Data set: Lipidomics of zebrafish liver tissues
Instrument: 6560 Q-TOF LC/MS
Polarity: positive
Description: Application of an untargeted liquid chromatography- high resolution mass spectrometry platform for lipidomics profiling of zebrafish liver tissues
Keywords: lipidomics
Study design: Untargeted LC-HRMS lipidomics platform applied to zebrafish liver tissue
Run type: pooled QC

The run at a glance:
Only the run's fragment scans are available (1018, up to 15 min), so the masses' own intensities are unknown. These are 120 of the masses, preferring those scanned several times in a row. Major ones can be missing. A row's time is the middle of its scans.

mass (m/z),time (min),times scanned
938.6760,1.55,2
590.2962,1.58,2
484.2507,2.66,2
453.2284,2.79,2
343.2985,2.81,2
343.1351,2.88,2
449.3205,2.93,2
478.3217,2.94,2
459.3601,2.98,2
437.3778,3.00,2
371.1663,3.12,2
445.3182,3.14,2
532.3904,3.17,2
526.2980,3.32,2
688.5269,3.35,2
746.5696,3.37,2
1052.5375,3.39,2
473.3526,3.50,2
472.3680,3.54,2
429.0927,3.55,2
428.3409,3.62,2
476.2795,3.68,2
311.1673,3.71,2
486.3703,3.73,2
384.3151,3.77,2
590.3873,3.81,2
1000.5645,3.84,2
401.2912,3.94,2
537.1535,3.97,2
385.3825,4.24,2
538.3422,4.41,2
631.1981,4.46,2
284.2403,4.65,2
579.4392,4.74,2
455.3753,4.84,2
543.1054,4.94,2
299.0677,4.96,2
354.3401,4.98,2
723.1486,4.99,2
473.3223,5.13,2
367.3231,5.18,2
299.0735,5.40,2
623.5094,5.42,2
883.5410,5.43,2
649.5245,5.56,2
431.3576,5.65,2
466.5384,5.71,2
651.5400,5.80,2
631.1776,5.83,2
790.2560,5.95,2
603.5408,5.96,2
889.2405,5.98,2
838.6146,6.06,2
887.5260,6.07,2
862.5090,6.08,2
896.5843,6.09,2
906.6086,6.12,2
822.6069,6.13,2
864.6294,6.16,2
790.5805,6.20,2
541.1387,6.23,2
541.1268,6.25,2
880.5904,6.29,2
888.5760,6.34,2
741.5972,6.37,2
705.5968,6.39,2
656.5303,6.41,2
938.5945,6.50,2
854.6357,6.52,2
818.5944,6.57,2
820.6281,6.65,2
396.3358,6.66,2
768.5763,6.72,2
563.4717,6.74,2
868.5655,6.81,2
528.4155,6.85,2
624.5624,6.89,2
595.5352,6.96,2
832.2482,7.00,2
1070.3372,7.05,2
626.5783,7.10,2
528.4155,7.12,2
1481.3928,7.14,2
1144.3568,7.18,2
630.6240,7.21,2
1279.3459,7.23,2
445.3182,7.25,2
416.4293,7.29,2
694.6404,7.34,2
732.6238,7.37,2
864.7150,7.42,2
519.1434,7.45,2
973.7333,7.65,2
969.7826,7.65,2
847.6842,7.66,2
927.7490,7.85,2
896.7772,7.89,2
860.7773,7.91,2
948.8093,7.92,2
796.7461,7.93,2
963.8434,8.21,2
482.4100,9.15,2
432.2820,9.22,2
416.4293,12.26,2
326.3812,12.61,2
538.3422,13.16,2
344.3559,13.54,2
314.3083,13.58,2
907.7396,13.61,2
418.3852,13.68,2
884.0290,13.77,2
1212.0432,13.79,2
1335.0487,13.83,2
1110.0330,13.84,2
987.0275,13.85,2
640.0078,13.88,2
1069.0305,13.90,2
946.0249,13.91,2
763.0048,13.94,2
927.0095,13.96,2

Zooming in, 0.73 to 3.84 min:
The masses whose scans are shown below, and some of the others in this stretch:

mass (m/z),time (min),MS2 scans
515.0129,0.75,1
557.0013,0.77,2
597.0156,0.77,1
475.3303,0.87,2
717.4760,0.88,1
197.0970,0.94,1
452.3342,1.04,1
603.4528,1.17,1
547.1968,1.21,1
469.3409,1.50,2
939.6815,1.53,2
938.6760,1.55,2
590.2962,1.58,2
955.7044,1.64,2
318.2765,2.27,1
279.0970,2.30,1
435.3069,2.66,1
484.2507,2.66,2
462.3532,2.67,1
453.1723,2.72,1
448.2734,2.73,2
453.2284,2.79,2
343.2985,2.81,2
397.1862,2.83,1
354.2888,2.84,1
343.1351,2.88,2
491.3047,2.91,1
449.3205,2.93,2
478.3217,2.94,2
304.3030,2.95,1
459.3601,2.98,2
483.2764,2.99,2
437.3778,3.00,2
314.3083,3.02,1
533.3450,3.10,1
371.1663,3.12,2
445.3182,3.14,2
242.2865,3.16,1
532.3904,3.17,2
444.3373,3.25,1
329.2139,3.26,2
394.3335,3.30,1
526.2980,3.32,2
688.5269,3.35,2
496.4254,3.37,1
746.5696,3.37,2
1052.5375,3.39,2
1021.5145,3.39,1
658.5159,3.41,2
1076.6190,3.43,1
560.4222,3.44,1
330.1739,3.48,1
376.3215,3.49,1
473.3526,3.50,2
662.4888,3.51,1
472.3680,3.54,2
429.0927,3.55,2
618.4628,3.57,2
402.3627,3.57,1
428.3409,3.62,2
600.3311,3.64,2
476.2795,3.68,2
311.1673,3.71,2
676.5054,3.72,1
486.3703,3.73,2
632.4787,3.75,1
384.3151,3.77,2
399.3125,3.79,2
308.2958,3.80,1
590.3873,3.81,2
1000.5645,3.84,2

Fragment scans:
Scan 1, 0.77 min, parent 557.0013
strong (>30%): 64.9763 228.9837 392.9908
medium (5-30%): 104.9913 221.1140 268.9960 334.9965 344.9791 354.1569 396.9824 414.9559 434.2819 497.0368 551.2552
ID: Reads as inorganic or metal-containing ion. A better scan would help confirm this. (p = 0.78)

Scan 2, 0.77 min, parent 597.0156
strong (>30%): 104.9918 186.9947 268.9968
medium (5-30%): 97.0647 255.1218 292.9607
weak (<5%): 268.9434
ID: Reads as salt cluster ion (C14H21O14Na8+). (p = 0.94)

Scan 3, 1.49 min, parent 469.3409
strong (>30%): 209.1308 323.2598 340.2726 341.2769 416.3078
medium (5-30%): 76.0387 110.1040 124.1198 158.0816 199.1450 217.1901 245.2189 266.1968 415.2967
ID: Fragments with one fitting formula: 158.0816 C7H12NO3+, 76.0387 C2H6NO2+. No formula scored well. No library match.

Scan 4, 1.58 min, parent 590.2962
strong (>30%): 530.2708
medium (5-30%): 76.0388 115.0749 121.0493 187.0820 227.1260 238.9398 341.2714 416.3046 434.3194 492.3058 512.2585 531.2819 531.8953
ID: Precursor loses C2H4O2 to 530.2708. Fragments with one fitting formula: 76.0388 C2H6NO2+. No formula scored well. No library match.

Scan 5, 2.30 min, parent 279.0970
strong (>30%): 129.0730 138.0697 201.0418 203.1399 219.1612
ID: Ion formula probably C18H16OP+. A better scan would help confirm this.

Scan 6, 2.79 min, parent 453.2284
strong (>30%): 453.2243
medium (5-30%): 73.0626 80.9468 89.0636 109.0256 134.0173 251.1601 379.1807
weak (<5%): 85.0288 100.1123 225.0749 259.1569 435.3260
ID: Fragments with one fitting formula: 100.1123 C6H14N+, 85.0288 C4H5O2+. No formula scored well. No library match.

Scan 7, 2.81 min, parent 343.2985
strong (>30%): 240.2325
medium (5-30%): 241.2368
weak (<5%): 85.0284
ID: The ion is C19H39N2O3+. (p = 1.00). Likely class: Carboxylic acids and derivatives.
Fragment ions:
m/z 240.2325 C15H30NO+
m/z 85.0284 C4H5O2+

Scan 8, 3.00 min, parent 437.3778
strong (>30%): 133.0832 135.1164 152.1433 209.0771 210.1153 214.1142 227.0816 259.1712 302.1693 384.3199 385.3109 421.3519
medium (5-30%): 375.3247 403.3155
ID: Fragments with one fitting formula: 152.1433 C10H18N+, 135.1164 C10H15+. No formula scored well. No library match.

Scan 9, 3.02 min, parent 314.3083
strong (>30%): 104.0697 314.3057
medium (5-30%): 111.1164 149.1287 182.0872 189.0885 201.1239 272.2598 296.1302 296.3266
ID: Ion formula probably C19H40NO2+. (p = 0.85).
Chance of each structure:
pentadecyl 2-methylprop-2-enoate, C=C(C)C(=O)OCCCCCCCCCCCCCCC as [M+NH4]+, p=16%
pentadecan-8-yl 4-aminobutanoate, CCCCCCCC(CCCCCCC)OC(=O)CCCN as [M+H]+, p=9%
pentadecan-6-yl N-propan-2-ylcarbamate, CCCCCCCCCC(CCCCC)OC(=O)NC(C)C as [M+H]+, p=4%
not listed, p=71%
Fragment ions:
m/z 314.3057 precursor
m/z 272.2598 C16H34NO2+
m/z 111.1164 C8H15+
m/z 104.0697 C4H10NO2+

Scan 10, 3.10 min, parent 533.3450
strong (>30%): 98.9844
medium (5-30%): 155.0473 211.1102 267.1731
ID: The ion is C24H55O8P2+. (p = 0.93). Likely class: Organic phosphoric acids and derivatives.
Fragment ions:
m/z 155.0473 C4H12O4P+
m/z 98.9844 H4O4P+

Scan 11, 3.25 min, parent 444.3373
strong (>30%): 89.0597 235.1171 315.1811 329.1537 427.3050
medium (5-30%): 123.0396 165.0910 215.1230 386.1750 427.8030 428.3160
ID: Ion formula probably C24H46NO6+. The call may need more than this one scan. (p = 0.59).
Chance of each structure for C24H42O6 [M+NH4]+:
CC(C)(C)CC(C)(C)c1ccc(OCCOCCOCCOCCOCCO)cc1, p=39%
not listed, p=61%
Fragment ions:
m/z 427.3050 C24H43O6+
m/z 315.1811 C16H27O6+
m/z 235.1171 C10H19O6+
m/z 165.0910 C10H13O2+

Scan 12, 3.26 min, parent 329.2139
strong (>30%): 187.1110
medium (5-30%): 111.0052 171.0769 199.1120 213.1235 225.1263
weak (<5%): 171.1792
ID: The ion is C21H29O3+. (p = 0.98).
Fragment ions:
m/z 225.1263 C16H17O+
m/z 199.1120 C14H15O+
m/z 187.1110 C13H15O+

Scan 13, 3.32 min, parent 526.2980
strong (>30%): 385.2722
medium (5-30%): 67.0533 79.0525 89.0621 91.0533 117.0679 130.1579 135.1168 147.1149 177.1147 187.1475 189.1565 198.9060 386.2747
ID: [M+H]+ of LPE 22:6, C27H44NO7P (rule-based lipid annotation).
Fragment ions:
m/z 385.2722 C25H37O3+
m/z 187.1475 C14H19+
m/z 135.1168 C10H15+
m/z 130.1579 C8H20N+
m/z 91.0533 C7H7+
m/z 67.0533 C5H7+

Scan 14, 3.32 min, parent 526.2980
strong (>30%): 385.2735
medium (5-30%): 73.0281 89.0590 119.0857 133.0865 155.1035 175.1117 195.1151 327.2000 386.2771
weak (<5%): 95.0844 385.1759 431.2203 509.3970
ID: lysophosphatidylethanolamine; LPE 22:6; C27H44NO7P; [M+H]+. The chain is known only by its carbons and double bonds.
Fragment ions:
m/z 431.2203 C21H36O7P+
m/z 385.2735 C25H37O3+
m/z 385.1759 C19H30O6P+
m/z 327.2000 C24H25N+•
m/z 195.1151 C8H20O3P+
m/z 175.1117 C12H15O+
m/z 119.0857 C9H11+
m/z 95.0844 C7H11+
m/z 73.0281 C3H5O2+

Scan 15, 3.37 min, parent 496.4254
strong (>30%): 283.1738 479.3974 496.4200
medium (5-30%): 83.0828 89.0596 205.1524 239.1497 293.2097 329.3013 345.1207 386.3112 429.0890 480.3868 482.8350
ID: Ion formula probably C26H58NO7+. A better scan would help confirm this.

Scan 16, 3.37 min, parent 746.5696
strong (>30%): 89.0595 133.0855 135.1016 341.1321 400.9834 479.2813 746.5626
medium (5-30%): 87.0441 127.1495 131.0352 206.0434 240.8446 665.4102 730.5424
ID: Ion C37H80NO13+, likely [M+NH4]+ of C37H76O13; structure open.

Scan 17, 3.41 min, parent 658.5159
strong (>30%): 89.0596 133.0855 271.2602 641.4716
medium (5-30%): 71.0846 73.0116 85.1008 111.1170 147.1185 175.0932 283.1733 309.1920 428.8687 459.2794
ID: Tentatively C13-Alcohol-10-ethoxylate, CCCCCCCCCCCCCOCCOCCOCCOCCOCCOCCOCCOCCOCCOCCO or a related isomer (C33H68O11, [M+NH4]+). (p = 0.70). Likely class: Organooxygen compounds.
Fragment ions:
m/z 459.2794 C20H43O11+
m/z 309.1920 C14H29O7+
m/z 283.1733 C12H27O7+
m/z 133.0855 C6H13O3+
m/z 111.1170 C8H15+
m/z 89.0596 C4H9O2+
m/z 85.1008 C6H13+
m/z 71.0846 C5H11+

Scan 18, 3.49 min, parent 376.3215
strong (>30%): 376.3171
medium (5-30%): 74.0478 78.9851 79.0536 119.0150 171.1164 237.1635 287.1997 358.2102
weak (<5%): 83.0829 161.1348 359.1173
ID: Fragments with one fitting formula: 171.1164 C13H15+, 79.0536 C6H7+. No formula scored well. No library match.

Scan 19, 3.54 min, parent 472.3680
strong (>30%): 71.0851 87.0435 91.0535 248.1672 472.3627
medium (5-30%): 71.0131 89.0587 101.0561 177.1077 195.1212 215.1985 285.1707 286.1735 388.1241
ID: Ion formula probably C26H50NO6+. A better scan would help confirm this. (p = 0.70).
Fragment ions:
m/z 472.3627 precursor
m/z 285.1707 C15H25O5+
m/z 195.1212 C8H19O5+
m/z 91.0535 C7H7+
m/z 87.0435 C4H7O2+
m/z 71.0851 C5H11+
m/z 71.0131 C3H3O2+

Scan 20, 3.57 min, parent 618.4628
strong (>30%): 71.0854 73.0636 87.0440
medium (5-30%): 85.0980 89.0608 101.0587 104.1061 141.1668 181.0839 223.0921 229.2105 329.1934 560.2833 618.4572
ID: Fragments with one fitting formula: 104.1061 C5H14NO+, 87.0440 C4H7O2+, 71.0854 C5H11+. No formula scored well. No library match.

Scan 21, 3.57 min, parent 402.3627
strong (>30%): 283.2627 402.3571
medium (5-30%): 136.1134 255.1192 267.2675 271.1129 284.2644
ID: Tentatively 2-hexadecanoyloxyethyl-bis(2-hydroxyethyl)-methylazanium, CCCCCCCCCCCCCCCC(=O)OCC[N+](C)(CCO)CCO or a related isomer (C23H48NO4, [M]+). A better scan would help confirm this. (p = 0.64).
Fragment ions:
m/z 402.3571 precursor
m/z 283.2627 C18H35O2+
m/z 267.2675 C18H35O+

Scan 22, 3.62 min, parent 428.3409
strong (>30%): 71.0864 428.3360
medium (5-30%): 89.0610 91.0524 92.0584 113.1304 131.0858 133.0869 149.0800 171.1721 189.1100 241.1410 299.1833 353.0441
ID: Fragments with one fitting formula: 131.0858 C10H11+, 71.0864 C5H11+. No formula scored well. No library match.

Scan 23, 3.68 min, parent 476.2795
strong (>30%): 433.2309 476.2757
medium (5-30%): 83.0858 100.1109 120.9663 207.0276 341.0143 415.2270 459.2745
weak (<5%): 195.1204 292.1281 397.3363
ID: Tentatively the lipid LPE 16:0 (C21H44NO7P, [M+Na]+). (p = 0.60).
Fragment ions:
m/z 476.2757 precursor
m/z 433.2309 C19H39NaO7P+
m/z 292.1281 C10H24NNaO5P+
m/z 100.1109 C6H14N+
m/z 83.0858 C6H11+

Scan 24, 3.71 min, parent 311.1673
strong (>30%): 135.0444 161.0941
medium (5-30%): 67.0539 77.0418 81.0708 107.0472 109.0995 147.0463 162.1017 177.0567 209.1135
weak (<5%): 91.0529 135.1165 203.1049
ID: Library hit: Avobenzone; C20H22O3; [M+H]+; COc1ccc(C(=O)CC(=O)c2ccc(C(C)(C)C)cc2)cc1. Isomers are not excluded. Compound class: Phenylpropanoids and polyketides > Linear 1,3-diarylpropanoids.
Fragment ions:
m/z 135.1165 C10H15+
m/z 135.0444 C8H7O2+ methylenedioxybenzyl or methoxybenzoyl

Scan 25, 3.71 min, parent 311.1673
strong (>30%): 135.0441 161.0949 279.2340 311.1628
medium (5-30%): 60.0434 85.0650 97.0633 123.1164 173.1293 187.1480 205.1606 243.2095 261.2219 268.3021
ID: The ion is C20H23O3+.

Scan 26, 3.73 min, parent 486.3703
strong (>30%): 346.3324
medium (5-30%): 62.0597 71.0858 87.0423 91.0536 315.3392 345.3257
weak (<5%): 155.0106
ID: Fragments with one fitting formula: 91.0536 C7H7+, 71.0858 C5H11+, 62.0597 C2H8NO+. No formula scored well. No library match.

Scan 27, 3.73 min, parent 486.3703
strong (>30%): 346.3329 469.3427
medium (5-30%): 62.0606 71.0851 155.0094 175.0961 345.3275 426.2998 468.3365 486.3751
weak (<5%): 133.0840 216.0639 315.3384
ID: Fragments with one fitting formula: 71.0851 C5H11+, 62.0606 C2H8NO+. Candidate ion formulas, none certain: C29H48N3O3+, score 0.48; C27H49N3NaO3+, score 0.39. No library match.

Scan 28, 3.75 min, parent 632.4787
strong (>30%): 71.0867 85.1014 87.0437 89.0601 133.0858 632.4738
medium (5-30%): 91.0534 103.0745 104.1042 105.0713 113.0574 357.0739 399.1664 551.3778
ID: Fragments with one fitting formula: 91.0534 C7H7+, 89.0601 C4H9O2+, 87.0437 C4H7O2+, 85.1014 C6H13+. Often a marker: 91.0534 (benzyl or tropylium), 89.0601 (polyethylene glycol unit); isomers are possible. No formula scored well. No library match.

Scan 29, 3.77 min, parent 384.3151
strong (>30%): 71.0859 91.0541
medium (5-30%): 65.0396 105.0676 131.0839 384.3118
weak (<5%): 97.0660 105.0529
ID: Ion formula probably C22H42NO4+. A better scan would help confirm this. (p = 0.75).
Chance of each structure for C22H38O4 [M+NH4]+:
C=C(C)C(=O)OCCCCCCCCCCCCCCOC(=O)C(=C)C, p=10%
CCC(C)(C)C(=O)OCC(=O)OC(C)(C1CCCCC1)C1CCCCC1, p=3%
not listed, p=87%
Fragment ions:
m/z 384.3118 precursor
m/z 91.0541 C7H7+
m/z 71.0859 C5H11+
m/z 65.0396 C5H5+

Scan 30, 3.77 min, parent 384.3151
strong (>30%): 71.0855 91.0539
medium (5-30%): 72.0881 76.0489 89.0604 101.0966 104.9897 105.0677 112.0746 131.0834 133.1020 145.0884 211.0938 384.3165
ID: Ion formula probably C22H42NO4+. A better scan would help confirm this. (p = 0.76).
Chance of each structure for C22H38O4 [M+NH4]+:
C=C(C)C(=O)OCCCCCCCCCCCCCCOC(=O)C(=C)C, p=11%
CCC(C)(C)C(=O)OCC(=O)OC(C)(C1CCCCC1)C1CCCCC1, p=3%
not listed, p=86%
Fragment ions:
m/z 133.1020 C10H13+
m/z 112.0746 C6H10NO+
m/z 101.0966 C6H13O+
m/z 91.0539 C7H7+
m/z 71.0855 C5H11+

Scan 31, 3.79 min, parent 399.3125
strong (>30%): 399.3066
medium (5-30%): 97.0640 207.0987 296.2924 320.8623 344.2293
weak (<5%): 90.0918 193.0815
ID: Ion formula probably C21H44NaO5+. Another ion of the same compound would help confirm this.

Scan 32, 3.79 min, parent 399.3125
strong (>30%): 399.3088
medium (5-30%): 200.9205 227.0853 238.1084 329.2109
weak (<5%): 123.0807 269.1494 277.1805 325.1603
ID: Ion formula probably C21H44NaO5+. Another ion of the same compound would help confirm this.

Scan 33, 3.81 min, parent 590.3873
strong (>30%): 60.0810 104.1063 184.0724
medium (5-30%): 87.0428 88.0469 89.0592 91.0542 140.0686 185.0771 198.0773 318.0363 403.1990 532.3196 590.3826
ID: Ion C30H57NO8P+, likely [M+H]+ of C30H56NO8P; structure open. (p = 0.90). Likely class: Glycerophospholipids. A better scan would help confirm this.
Chance of each structure for C30H56NO8P [M+H]+:
CCCCCc1oc(CCCCCCCCCCC(=O)OCC(O)COP(=O)([O-])OCC[N+](C)(C)C)c(C)c1C (in silico), p=11%
CCCCCc1oc(CCCCCCCCCCC(=O)OC(CO)COP(=O)([O-])OCC[N+](C)(C)C)c(C)c1C (in silico), p=7%
not listed, p=82%
Fragment ions:
m/z 590.3826 precursor
m/z 184.0724 C5H15NO4P+
m/z 104.1063 C5H14NO+
m/z 91.0542 C7H7+
m/z 60.0810 C3H10N+

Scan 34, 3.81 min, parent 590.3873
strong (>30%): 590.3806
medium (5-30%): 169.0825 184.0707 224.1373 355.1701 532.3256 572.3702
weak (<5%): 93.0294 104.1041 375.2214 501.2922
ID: The ion is C30H57NO8P+. A better scan would help confirm this.

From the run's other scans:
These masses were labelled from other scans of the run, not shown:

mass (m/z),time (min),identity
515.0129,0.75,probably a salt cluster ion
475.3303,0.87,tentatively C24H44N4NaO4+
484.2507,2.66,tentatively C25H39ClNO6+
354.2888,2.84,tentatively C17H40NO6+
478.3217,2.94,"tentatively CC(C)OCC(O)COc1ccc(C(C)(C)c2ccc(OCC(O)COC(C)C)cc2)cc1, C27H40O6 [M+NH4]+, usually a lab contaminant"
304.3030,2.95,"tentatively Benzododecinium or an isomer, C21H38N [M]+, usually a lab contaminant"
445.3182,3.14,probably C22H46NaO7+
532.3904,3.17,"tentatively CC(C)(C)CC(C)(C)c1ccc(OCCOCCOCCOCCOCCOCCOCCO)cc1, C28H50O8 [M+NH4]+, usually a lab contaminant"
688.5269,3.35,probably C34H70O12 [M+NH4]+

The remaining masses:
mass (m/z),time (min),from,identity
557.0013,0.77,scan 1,probably an inorganic or metal-containing ion
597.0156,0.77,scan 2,probably a salt cluster ion
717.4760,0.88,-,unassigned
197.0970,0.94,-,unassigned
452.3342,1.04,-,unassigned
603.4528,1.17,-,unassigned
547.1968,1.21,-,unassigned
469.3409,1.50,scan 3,unassigned
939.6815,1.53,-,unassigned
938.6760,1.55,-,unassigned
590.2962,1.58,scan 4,unassigned
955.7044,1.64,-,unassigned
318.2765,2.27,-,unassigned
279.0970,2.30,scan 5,tentatively C18H16OP+
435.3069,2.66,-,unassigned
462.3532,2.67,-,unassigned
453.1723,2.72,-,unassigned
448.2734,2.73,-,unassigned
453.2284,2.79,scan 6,unassigned
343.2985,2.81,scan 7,C19H39N2O3+
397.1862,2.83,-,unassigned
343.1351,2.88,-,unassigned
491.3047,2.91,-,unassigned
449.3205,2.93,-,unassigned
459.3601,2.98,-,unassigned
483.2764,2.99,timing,"probably [M+Na]+ of the molecule that gives 478.3217 (C27H40O6), usually a lab contaminant"
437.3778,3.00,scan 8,unassigned
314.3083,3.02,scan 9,tentatively C19H40NO2+
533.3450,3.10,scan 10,C24H55O8P2+
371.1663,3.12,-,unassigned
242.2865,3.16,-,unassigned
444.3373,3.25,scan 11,tentatively C24H46NO6+
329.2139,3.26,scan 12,C21H29O3+
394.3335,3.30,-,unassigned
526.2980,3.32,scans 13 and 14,"LPE 22:6, C27H44NO7P [M+H]+"
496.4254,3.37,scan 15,tentatively C26H58NO7+
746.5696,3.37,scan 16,probably C37H76O13 [M+NH4]+
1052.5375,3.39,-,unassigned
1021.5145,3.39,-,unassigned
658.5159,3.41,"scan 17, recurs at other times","tentatively C13-Alcohol-10-ethoxylate or an isomer, C33H68O11 [M+NH4]+, usually a lab contaminant (perhaps background, or a peak's tail)"
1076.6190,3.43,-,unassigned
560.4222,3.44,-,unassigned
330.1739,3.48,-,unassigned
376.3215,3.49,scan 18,unassigned
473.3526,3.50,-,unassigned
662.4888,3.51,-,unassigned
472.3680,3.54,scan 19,tentatively C26H50NO6+
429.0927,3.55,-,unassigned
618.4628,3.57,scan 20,unassigned
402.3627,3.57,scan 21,"tentatively 2-hexadecanoyloxyethyl-bis(2-hydroxyethyl)-methylazanium or an isomer, C23H48NO4 [M]+, usually a lab contaminant"
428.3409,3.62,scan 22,unassigned
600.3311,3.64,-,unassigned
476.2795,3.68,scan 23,"tentatively LPE 16:0, C21H44NO7P [M+Na]+"
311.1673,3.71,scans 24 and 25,"putatively Avobenzone, C20H22O3 [M+H]+"
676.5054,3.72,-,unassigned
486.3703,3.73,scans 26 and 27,unassigned
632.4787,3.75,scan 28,unassigned
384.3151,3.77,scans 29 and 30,tentatively C22H42NO4+
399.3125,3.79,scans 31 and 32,tentatively C21H44NaO5+
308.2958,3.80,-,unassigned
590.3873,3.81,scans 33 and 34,probably C30H56NO8P [M+H]+
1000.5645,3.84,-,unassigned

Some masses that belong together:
- At 2.94 min, 2 masses probably come from one molecule, tentatively CC(C)OCC(O)COc1ccc(C(C)(C)c2ccc(OCC(O)COC(C)C)cc2)cc1 (C27H40O6), usually a lab contaminant: 478.3217 [M+NH4]+ and 483.2764 [M+Na]+.